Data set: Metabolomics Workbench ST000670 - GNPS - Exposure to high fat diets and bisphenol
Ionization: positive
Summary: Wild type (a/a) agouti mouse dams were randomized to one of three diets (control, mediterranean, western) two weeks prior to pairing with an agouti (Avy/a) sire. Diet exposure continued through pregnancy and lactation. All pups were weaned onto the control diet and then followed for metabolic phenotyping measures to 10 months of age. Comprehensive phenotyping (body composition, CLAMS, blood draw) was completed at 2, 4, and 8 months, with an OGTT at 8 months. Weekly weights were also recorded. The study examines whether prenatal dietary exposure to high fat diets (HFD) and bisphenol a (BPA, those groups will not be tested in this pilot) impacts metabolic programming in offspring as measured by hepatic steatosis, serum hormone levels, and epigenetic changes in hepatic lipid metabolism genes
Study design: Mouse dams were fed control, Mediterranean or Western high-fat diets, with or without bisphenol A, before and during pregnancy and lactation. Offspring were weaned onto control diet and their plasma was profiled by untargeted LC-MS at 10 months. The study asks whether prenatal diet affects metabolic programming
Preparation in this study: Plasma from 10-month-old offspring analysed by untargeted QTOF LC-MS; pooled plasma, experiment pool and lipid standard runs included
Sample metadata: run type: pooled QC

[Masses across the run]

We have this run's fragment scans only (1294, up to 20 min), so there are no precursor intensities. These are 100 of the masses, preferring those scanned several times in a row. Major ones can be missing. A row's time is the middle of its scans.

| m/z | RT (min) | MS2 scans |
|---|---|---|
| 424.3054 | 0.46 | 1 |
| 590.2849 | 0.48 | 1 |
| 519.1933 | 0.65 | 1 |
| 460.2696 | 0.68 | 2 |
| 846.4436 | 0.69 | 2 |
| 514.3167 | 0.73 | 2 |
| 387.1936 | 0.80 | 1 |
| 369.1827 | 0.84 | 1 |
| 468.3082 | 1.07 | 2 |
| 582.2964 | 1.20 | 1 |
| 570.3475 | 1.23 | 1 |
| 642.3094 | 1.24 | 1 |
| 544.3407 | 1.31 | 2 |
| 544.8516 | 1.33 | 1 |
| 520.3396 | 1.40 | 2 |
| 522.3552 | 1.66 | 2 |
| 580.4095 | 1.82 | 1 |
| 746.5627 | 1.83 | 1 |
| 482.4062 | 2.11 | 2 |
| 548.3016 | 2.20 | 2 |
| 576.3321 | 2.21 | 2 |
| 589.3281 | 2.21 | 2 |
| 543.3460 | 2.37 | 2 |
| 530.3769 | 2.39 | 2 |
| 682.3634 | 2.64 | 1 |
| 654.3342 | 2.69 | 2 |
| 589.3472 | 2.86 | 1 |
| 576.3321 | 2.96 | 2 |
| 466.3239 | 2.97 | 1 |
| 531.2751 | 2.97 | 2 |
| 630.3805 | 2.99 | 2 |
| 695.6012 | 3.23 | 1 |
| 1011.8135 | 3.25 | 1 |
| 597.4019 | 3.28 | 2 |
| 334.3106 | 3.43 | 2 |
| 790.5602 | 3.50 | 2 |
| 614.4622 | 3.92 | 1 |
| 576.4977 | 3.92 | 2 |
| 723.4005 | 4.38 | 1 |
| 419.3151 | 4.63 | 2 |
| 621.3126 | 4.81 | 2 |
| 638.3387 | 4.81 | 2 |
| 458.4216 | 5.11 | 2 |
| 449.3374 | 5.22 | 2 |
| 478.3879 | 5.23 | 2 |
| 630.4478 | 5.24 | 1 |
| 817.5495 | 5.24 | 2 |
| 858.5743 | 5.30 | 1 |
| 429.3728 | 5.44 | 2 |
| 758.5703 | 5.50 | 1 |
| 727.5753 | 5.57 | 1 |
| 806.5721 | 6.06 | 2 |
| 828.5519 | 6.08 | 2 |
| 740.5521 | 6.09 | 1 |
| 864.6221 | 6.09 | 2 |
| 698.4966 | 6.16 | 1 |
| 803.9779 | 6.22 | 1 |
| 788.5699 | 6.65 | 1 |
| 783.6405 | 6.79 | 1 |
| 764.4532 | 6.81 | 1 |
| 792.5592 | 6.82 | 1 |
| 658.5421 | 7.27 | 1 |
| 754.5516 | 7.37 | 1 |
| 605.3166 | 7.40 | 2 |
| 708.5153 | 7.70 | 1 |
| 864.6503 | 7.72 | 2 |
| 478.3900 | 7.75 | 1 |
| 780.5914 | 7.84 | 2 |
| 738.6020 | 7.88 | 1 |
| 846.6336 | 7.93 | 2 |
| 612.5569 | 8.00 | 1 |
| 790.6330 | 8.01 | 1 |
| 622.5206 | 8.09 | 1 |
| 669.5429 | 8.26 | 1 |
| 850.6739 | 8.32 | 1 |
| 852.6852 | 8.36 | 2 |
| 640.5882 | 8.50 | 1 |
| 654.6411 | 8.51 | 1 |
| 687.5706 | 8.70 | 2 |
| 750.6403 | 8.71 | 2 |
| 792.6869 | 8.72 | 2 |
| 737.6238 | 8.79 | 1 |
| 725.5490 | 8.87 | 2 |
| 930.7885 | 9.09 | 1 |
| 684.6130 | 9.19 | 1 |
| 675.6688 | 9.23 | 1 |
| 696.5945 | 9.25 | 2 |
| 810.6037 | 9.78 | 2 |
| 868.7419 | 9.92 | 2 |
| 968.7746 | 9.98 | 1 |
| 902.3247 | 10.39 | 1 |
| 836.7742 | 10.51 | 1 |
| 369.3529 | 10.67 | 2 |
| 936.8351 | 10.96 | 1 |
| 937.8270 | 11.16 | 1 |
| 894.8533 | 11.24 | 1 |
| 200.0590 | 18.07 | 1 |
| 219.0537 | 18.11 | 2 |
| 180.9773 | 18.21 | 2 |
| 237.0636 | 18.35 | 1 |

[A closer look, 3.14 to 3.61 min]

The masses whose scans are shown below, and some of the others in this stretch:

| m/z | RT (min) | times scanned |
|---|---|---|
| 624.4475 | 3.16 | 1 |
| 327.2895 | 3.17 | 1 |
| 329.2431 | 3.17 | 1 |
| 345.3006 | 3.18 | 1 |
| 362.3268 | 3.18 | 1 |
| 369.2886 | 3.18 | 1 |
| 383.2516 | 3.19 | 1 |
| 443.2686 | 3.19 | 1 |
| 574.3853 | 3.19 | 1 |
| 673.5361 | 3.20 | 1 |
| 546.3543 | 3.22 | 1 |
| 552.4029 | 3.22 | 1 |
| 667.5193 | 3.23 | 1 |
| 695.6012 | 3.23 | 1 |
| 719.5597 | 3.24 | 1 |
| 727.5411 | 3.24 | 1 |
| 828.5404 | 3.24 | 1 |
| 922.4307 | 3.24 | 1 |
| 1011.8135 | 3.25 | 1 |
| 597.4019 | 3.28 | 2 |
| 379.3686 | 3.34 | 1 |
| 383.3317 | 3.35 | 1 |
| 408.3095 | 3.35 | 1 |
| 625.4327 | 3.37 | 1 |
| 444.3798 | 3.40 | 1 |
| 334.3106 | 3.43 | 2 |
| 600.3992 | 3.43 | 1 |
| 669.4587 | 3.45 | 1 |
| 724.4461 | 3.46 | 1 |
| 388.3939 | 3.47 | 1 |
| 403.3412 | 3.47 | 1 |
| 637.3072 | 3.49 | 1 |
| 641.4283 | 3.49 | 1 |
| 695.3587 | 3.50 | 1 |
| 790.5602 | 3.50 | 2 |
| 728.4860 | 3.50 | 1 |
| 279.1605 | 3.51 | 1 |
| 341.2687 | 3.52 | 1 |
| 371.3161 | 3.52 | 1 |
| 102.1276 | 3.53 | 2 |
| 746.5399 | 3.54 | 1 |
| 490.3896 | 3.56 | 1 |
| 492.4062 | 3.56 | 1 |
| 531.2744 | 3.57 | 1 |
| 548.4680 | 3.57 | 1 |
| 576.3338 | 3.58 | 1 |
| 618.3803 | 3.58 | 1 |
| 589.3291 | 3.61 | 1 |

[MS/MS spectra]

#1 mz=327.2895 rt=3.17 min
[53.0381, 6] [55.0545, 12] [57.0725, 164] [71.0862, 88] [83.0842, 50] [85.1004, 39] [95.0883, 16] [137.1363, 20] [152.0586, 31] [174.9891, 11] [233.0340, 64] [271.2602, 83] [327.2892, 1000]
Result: Best ion formula, uncertain: C20H39O3+. This scan alone may not settle the call.

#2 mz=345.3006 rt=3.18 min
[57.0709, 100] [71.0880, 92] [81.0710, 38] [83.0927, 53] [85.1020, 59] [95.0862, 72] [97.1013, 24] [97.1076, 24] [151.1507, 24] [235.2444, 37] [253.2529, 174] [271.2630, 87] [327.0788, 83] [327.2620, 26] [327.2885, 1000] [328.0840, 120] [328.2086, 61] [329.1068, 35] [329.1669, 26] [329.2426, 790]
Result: Tentatively the lipid MG 17:0 (C20H40O4, [M+H]+). (p = 0.62).
Fragment ions: 57.0709 = C4H9+; 85.1020 = C6H13+; 95.0862 = C7H11+; 253.2529 = C17H33O+; 271.2630 = C17H35O2+; 327.2885 = C20H39O3+

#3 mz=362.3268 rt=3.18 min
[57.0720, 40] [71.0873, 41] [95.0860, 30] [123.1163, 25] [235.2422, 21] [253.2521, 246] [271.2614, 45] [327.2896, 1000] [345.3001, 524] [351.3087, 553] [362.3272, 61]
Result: Appears at about the same time as scan 2, and the two masses fit one molecule, C20H40O4, as [M+H]+ there and [M+NH4]+ here. Likely the lipid MG 17:0 (C20H40O4, [M+NH4]+). (p = 0.81).
Fragment ions: 253.2521 = C17H33O+; 271.2614 = C17H35O2+; 327.2896 = C20H39O3+; 345.3001 = C20H41O4+; 362.3272 = precursor

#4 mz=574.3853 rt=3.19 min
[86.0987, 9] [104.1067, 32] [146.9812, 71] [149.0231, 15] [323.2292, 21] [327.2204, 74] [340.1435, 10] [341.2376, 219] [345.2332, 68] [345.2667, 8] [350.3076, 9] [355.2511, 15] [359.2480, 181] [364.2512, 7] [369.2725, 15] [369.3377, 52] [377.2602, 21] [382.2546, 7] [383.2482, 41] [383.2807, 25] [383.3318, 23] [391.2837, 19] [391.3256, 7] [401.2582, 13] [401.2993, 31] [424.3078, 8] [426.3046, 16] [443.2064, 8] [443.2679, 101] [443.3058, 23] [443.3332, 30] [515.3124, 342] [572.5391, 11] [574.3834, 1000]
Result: C28H58NNaO7P+; most likely C28H58NO7P as [M+Na]+. No structure assigned.

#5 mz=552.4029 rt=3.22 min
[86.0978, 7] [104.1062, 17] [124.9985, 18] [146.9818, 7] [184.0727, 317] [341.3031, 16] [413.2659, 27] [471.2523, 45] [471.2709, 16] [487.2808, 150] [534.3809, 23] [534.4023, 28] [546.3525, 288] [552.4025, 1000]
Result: Elutes with scan 4, and together they fit one molecule, C28H58NO7P, as [M+Na]+ there and [M+H]+ here. Likely the lipid LPC 20:0 (C28H58NO7P, [M+H]+).

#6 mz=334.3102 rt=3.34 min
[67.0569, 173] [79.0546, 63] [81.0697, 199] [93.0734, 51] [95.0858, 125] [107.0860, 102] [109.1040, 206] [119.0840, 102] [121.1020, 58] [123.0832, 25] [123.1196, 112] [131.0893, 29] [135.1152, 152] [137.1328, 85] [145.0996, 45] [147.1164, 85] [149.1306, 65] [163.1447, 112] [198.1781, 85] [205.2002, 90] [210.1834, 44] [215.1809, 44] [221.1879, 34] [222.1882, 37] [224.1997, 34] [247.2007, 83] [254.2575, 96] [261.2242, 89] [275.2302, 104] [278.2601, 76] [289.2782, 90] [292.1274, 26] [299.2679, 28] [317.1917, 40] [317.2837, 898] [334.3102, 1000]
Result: Best ion formula, uncertain: C22H40NO+. (p = 0.80).
Fragment ions: 79.0546 = C6H7+; 81.0697 = C6H9+; 95.0858 = C7H11+; 107.0860 = C8H11+; 121.1020 = C9H13+; 137.1328 = C10H17+; 147.1164 = C11H15+; 210.1834 = C13H24NO+; 317.2837 = C22H37O+; 334.3102 = precursor

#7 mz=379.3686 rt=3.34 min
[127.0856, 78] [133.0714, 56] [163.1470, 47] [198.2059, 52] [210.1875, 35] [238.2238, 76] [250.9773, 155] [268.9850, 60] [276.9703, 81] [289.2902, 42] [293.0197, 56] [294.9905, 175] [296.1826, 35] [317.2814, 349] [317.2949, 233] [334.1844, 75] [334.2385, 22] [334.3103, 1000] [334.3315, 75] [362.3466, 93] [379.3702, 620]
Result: Best ion formula, uncertain: C24H47N2O+. (p = 0.80).
Possible structures for C24H46N2O [M+H]+ (probability): CCCCCC=CCC=CCCCCCCCCNC(=O)CCCN(C)C (13%); not listed (87%)
Fragment ions: 127.0856 = C6H11N2O+; 163.1470 = C12H19+; 289.2902 = C21H37+; 317.2949 = C21H37N2+; 334.3103 = C22H40NO+; 379.3702 = precursor

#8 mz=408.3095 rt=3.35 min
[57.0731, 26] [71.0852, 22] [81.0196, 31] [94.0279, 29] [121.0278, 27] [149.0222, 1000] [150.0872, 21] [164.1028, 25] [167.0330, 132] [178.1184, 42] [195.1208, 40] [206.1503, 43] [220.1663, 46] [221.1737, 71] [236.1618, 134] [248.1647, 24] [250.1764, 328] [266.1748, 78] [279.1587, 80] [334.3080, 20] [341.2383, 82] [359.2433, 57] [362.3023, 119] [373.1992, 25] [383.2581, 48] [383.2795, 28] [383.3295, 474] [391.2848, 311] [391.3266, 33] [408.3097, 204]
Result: C24H42NO4+; most likely C24H38O4 as [M+NH4]+. No structure assigned. (p = 0.82). Likely class: Benzene and substituted derivatives.
Fragment ions: 149.0222 = C8H5O3+; 167.0330 = C8H7O4+; 221.1737 = C11H25O4+; 266.1748 = C15H24NO3+; 279.1587 = C16H23O4+; 362.3023 = C23H40NO2+; 391.2848 = C24H39O4+; 408.3097 = precursor

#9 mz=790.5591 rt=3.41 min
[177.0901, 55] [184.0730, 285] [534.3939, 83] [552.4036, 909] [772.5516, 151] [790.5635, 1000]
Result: Best ion formula, uncertain: C42H81NO10P+. (p = 0.59).
Fragment ions: 177.0901 = C11H13O2+; 184.0730 = C5H15NO4P+; 534.3939 = C28H57NO6P+; 552.4036 = C28H59NO7P+; 772.5516 = C42H79NO9P+; 790.5635 = precursor

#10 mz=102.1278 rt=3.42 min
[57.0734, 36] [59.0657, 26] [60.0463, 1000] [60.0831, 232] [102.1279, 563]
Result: Best ion formula, uncertain: C6H16N+. Much of the strong signal is not assigned to this ion.

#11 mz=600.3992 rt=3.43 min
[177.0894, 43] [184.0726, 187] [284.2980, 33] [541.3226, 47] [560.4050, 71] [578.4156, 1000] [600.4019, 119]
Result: The ion is C30H60NNaO7P+. This scan alone may not settle the call. Much of the strong signal is not assigned to this ion.

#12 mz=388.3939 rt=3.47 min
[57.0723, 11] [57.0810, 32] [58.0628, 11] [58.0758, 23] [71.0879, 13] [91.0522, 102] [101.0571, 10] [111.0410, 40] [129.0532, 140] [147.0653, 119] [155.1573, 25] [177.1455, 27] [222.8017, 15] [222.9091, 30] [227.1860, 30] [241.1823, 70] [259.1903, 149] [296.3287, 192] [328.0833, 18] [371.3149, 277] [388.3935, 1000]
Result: The ion is C27H50N+.

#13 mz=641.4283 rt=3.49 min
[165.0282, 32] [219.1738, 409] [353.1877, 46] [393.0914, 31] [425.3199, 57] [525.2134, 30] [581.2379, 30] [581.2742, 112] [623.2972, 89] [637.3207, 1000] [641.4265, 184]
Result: Best ion formula, uncertain: C32H63N2NaO7P+. This ion alone may not settle the call. Much of the strong signal is not assigned to this ion.

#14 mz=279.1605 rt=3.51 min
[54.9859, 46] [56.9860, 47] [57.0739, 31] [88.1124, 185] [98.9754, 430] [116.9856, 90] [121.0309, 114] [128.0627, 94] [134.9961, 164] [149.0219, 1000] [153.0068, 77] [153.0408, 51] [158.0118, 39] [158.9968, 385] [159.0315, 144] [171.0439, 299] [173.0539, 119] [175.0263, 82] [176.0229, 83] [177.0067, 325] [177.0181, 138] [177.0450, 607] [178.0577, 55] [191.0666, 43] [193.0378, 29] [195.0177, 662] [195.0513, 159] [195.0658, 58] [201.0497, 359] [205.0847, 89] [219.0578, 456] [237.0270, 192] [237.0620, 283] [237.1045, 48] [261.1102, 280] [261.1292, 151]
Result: The ion is C16H23O4+. May be an in-source fragment. Much of the strong signal is not assigned to this ion.

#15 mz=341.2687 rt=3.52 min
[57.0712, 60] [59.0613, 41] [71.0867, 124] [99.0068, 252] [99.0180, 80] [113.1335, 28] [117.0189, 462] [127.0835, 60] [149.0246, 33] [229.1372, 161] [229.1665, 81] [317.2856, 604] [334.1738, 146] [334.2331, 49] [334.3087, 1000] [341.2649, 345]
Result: C20H37O4+; most likely C20H36O4 as [M+H]+. No structure assigned. Much of the strong signal is not assigned to this ion.

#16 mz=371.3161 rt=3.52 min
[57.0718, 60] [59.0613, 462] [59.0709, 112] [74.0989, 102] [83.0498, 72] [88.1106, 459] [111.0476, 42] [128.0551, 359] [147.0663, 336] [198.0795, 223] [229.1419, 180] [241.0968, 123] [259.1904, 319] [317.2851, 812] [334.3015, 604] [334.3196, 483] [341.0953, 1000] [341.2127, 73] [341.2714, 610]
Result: Best ion formula, uncertain: C22H43O4+. This scan alone may not settle the call. Much of the strong signal is not assigned to this ion.

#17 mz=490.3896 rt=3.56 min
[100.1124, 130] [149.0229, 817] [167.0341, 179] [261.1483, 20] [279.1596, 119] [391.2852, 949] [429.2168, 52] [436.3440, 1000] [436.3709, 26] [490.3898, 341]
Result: Best ion formula, uncertain: C30H52NO4+. (p = 0.66).
Fragment ions: 100.1124 = C6H14N+; 149.0229 = C8H5O3+; 167.0341 = C8H7O4+; 279.1596 = C16H23O4+; 391.2852 = C24H39O4+; 436.3440 = C26H46NO4+; 490.3898 = precursor

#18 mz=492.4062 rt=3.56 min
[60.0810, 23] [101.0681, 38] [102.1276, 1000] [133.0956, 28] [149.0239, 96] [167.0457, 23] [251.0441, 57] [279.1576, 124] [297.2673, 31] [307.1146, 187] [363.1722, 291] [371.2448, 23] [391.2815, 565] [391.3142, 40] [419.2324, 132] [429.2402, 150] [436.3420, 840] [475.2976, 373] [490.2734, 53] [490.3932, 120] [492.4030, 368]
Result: Best ion formula, uncertain: C30H54NO4+. This scan alone may not settle the call. (p = 0.71).
Fragment ions: 102.1276 = C6H16N+; 149.0239 = C8H5O3+; 279.1576 = C16H23O4+; 391.2815 = C24H39O4+; 436.3420 = C26H46NO4+; 492.4030 = precursor

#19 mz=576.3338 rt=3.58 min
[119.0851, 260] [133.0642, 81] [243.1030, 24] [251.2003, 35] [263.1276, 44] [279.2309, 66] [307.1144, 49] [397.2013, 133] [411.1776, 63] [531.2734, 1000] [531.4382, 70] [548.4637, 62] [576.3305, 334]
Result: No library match. Candidate ion formulas, none certain: C35H46NO6+ 0.31; C28H51NO9P+ 0.09. Neutral losses: C2H7N to 531.2734.

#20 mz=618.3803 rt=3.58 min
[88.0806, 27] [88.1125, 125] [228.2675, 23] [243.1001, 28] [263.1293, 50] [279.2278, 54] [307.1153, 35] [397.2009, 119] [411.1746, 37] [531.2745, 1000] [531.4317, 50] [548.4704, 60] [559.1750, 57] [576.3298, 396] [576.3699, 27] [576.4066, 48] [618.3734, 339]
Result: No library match. Candidate ion formulas, none certain: C38H52NO6+ 0.25. Neutral losses: C3H6 to 576.3298. Low-mass fragments fit 88.1125 C5H14N+.

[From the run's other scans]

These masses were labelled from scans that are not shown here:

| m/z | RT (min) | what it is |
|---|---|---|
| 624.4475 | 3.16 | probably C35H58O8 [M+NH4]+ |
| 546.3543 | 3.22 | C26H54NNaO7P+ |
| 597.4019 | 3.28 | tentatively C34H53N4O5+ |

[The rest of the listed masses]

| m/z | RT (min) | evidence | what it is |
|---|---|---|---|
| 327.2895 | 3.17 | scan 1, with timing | probably [M+H-H2O]+ of the molecule that gives 362.3268 (likely MG 17:0) |
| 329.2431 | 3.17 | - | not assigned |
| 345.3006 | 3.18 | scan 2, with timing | probably [M+H]+ of the molecule that gives 362.3268 (likely MG 17:0) |
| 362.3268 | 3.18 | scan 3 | likely MG 17:0, C20H40O4 [M+NH4]+ |
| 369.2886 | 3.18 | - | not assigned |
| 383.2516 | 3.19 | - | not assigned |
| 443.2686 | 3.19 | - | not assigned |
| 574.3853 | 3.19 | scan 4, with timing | probably [M+Na]+ of the molecule that gives 552.4029 (likely LPC 20:0) |
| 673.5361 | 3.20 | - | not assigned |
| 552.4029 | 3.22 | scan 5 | likely LPC 20:0, C28H58NO7P [M+H]+ |
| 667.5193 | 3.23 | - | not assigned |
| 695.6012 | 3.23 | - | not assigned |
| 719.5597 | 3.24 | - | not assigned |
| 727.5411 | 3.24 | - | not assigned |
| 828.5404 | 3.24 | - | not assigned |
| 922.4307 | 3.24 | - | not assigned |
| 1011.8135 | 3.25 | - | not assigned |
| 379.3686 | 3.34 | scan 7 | tentatively C24H47N2O+ |
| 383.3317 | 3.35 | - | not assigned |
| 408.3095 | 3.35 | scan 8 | probably C24H38O4 [M+NH4]+ |
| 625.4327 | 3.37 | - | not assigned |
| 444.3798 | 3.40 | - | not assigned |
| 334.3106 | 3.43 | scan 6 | tentatively C22H40NO+ |
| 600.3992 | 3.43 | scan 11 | probably C30H60NNaO7P+ (the spectrum may be mixed) |
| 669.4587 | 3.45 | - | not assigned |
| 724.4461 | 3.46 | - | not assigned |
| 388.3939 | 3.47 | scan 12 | probably C27H50N+ |
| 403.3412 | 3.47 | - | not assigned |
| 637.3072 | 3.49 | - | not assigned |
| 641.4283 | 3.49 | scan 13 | tentatively C32H63N2NaO7P+ (the spectrum may be mixed) |
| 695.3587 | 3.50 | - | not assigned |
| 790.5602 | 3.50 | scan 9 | tentatively C42H81NO10P+ |
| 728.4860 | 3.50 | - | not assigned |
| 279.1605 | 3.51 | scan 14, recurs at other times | probably C16H23O4+ (the spectrum may be mixed) (perhaps background, or a peak's tail) |
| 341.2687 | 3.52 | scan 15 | probably C20H36O4 [M+H]+ (the spectrum may be mixed) |
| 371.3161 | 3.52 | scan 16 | tentatively C22H43O4+ (the spectrum may be mixed) |
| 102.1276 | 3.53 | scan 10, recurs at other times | tentatively C6H16N+ (the spectrum may be mixed) (perhaps background, or a peak's tail) |
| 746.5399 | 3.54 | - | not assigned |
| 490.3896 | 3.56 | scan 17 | tentatively C30H52NO4+ |
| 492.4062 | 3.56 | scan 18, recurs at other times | tentatively C30H54NO4+ (perhaps background, or a peak's tail) |
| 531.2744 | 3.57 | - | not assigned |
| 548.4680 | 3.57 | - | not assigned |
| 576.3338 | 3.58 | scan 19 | not assigned |
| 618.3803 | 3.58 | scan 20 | not assigned |
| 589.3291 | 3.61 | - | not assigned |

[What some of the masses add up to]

- At 3.18 min, 3 masses probably come from one molecule, likely MG 17:0 (C20H40O4): 362.3268 [M+NH4]+, 345.3006 [M+H]+ and 327.2895 [M+H-H2O]+.
- At 3.22 min, 2 masses probably come from one molecule, likely LPC 20:0 (C28H58NO7P): 552.4029 [M+H]+ and 574.3853 [M+Na]+.